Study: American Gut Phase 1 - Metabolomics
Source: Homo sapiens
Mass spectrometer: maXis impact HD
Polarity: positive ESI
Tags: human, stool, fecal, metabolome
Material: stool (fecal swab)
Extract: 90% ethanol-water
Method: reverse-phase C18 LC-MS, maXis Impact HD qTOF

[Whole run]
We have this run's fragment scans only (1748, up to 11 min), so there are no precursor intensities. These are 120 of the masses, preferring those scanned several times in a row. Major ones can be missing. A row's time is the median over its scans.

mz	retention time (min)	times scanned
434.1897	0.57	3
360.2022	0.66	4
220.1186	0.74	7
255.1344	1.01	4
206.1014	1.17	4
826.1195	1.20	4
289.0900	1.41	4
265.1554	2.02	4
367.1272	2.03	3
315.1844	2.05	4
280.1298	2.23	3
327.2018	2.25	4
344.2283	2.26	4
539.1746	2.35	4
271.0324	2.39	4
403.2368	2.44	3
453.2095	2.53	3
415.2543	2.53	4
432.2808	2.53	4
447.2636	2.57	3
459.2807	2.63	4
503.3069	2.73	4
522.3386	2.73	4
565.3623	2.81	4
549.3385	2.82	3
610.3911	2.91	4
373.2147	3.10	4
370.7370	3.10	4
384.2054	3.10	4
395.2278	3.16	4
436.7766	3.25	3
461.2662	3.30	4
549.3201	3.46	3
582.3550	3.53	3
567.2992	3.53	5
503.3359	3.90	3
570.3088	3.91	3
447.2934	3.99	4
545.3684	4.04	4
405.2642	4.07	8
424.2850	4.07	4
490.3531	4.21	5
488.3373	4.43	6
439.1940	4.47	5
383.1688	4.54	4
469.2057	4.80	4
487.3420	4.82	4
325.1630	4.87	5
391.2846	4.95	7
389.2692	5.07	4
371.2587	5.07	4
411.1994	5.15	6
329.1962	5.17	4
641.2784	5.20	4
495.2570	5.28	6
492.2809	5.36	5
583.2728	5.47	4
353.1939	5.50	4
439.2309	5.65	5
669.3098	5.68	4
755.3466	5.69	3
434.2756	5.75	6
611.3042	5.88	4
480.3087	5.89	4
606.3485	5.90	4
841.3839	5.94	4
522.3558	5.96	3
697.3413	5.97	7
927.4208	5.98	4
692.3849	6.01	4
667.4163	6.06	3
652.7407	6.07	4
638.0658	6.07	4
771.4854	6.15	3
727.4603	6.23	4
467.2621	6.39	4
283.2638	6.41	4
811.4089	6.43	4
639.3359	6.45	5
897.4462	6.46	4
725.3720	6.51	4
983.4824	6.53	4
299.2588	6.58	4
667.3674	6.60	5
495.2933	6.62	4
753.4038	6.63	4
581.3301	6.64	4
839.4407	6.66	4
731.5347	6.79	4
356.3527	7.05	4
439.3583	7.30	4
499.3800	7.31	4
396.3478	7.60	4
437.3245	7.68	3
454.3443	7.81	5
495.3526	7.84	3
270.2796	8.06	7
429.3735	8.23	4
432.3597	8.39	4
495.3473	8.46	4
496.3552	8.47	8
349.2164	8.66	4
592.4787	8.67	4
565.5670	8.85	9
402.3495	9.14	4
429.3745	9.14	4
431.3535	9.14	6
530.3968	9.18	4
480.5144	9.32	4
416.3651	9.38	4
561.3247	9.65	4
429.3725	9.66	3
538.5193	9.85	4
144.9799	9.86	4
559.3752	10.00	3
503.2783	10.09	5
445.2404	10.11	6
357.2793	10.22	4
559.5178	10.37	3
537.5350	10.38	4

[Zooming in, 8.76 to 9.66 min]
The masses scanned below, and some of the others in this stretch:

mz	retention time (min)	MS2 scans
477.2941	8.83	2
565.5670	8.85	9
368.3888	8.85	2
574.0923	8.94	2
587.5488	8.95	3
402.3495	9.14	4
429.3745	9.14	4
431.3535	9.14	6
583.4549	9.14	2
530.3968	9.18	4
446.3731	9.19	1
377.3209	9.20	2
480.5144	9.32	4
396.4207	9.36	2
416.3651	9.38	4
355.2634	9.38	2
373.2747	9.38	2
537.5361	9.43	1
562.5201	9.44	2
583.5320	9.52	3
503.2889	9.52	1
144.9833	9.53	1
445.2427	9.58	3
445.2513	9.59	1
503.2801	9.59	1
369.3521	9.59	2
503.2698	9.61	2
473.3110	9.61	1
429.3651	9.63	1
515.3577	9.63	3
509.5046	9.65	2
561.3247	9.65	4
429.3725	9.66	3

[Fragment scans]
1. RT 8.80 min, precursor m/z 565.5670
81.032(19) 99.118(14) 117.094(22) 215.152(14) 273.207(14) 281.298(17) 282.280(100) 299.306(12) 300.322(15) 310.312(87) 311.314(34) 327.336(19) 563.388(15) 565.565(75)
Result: Best ion formula, uncertain: C36H73N2O2+.

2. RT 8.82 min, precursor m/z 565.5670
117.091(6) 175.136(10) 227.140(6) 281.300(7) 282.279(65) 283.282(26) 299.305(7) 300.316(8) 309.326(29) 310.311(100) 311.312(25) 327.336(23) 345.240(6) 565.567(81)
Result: Best ion formula, uncertain: C36H73N2O2+.
Peak assignments: 117.091: C6H13O2+ | 282.279: C18H36NO+ | 309.326: C20H41N2+ | 310.311: C20H40NO+ | 565.567: precursor
Chance of each structure for C36H72N2O2 [M+H]+: N-[2-(hexadecanoylamino)ethyl]octadecanamide, CCCCCCCCCCCCCCCCCC(=O)NCCNC(=O)CCCCCCCCCCCCCCC (19%) | N-[4-(hexadecanoylamino)butyl]hexadecanamide, CCCCCCCCCCCCCCCC(=O)NCCCCNC(=O)CCCCCCCCCCCCCCC (12%) | none of these (69%)

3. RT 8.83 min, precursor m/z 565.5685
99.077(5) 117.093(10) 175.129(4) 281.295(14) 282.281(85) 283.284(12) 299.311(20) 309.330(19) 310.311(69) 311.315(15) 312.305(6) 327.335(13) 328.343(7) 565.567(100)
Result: The ion is C36H73N2O2+. A better scan would help confirm this.

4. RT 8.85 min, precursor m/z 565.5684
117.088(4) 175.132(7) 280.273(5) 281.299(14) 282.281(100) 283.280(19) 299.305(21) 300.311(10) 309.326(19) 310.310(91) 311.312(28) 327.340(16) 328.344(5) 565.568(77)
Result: Best ion formula, uncertain: C36H73N2O2+. A better scan would help confirm this.

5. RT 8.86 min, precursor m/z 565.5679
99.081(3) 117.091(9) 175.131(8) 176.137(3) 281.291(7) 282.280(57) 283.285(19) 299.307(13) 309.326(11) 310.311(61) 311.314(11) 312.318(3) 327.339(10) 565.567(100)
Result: Likely N-[2-(hexadecanoylamino)ethyl]octadecanamide, CCCCCCCCCCCCCCCCCC(=O)NCCNC(=O)CCCCCCCCCCCCCCC or a close isomer (C36H72N2O2, [M+H]+).
Peak assignments: 99.081: C6H11O+ | 117.091: C6H13O2+ | 282.280: C18H36NO+ | 309.326: C20H41N2+ | 310.311: C20H40NO+ | 565.567: precursor

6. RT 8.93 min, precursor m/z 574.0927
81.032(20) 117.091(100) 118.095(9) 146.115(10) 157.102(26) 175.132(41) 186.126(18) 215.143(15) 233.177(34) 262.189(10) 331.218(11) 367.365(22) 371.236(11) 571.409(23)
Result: Small ions: 117.091 C6H13O2+.

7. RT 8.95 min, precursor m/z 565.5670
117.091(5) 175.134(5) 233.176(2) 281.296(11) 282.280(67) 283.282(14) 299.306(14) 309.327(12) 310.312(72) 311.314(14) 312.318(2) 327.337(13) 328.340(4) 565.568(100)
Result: Likely N-[2-(hexadecanoylamino)ethyl]octadecanamide, CCCCCCCCCCCCCCCCCC(=O)NCCNC(=O)CCCCCCCCCCCCCCC or a close isomer (C36H72N2O2, [M+H]+).
Peak assignments: 117.091: C6H13O2+ | 281.296: C18H37N2+ | 282.280: C18H36NO+ | 299.306: C18H39N2O+ | 309.327: C20H41N2+ | 310.312: C20H40NO+ | 327.337: C20H43N2O+ | 565.568: precursor

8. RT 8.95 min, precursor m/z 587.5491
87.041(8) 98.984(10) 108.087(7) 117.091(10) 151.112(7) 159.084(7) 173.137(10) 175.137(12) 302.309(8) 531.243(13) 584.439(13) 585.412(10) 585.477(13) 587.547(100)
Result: Best ion formula, uncertain: C36H72N2NaO2+. This ion alone may not settle the call.

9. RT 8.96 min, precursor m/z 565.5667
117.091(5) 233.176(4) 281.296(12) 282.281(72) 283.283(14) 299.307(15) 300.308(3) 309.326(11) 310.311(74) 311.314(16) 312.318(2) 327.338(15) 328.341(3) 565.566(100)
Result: Likely N-[2-(hexadecanoylamino)ethyl]octadecanamide, CCCCCCCCCCCCCCCCCC(=O)NCCNC(=O)CCCCCCCCCCCCCCC or a close isomer (C36H72N2O2, [M+H]+).
Peak assignments: 117.091: C6H13O2+ | 281.296: C18H37N2+ | 282.281: C18H36NO+ | 299.307: C18H39N2O+ | 309.326: C20H41N2+ | 310.311: C20H40NO+ | 327.338: C20H43N2O+ | 565.566: precursor

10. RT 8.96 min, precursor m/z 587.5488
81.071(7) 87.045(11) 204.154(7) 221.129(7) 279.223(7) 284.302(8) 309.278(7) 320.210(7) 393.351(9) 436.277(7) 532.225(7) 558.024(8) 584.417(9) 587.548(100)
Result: Best ion formula, uncertain: C36H72N2NaO2+. This ion alone may not settle the call.

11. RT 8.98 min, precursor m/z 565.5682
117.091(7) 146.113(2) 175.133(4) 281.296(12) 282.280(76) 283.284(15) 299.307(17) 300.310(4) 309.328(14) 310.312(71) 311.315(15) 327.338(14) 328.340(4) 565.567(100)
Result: Likely N-[2-(hexadecanoylamino)ethyl]octadecanamide, CCCCCCCCCCCCCCCCCC(=O)NCCNC(=O)CCCCCCCCCCCCCCC or a close isomer (C36H72N2O2, [M+H]+). Likely class: Fatty Acyls.
Peak assignments: 117.091: C6H13O2+ | 281.296: C18H37N2+ | 282.280: C18H36NO+ | 299.307: C18H39N2O+ | 309.328: C20H41N2+ | 310.312: C20H40NO+ | 327.338: C20H43N2O+ | 565.567: precursor

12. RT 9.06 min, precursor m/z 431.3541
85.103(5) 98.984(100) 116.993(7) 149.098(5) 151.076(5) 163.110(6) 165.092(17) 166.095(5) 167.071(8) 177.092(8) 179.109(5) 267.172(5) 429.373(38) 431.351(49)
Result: Best ion formula, uncertain: C28H47O3+. A better scan would help confirm this. Some main peaks are unassigned, so the spectrum may be mixed.

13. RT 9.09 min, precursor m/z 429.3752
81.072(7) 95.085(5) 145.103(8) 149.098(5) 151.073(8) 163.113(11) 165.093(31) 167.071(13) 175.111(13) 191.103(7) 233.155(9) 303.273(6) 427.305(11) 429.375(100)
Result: The ion is C29H49O2+. A better scan would help confirm this.

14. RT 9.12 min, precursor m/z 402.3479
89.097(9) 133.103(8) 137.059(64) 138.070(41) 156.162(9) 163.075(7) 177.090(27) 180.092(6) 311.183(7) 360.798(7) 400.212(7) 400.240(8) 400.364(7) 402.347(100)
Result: No confident match or formula.

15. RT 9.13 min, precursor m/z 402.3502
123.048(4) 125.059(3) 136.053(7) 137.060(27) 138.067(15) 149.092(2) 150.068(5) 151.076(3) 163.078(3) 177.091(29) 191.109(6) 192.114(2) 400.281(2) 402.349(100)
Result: Small ions: 149.092 C5H13N2O3+. Ranked ion formulas (unconfirmed): C23H49NO2P+ 0.15.

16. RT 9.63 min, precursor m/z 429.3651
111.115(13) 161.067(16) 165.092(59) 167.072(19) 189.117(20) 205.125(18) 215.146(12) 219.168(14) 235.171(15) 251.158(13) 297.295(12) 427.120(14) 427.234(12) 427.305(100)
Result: Small ions: 165.092 C10H13O2+.

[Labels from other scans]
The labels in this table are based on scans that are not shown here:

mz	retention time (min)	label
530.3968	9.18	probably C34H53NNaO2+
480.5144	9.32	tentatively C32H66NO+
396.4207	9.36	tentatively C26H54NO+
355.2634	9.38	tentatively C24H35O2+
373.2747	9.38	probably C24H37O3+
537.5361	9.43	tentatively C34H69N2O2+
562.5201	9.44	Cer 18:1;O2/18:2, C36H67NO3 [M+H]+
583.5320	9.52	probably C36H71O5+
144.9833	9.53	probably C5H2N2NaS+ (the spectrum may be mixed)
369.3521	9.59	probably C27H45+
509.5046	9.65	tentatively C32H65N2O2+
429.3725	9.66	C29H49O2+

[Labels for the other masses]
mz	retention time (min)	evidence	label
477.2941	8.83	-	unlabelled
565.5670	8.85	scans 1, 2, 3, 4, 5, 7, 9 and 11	likely N-[2-(hexadecanoylamino)ethyl]octadecanamide or an isomer, C36H72N2O2 [M+H]+, usually a lab contaminant
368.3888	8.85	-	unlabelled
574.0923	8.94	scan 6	unlabelled
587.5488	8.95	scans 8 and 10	tentatively C36H72N2NaO2+
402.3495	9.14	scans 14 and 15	unlabelled
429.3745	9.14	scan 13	probably C29H49O2+
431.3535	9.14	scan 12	tentatively C28H47O3+ (the spectrum may be mixed)
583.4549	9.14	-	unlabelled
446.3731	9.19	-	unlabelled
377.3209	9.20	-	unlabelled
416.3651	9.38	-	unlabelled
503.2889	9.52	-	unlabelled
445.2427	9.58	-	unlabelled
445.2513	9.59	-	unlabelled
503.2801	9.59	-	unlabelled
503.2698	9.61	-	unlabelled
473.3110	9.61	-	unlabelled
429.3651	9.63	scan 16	unlabelled
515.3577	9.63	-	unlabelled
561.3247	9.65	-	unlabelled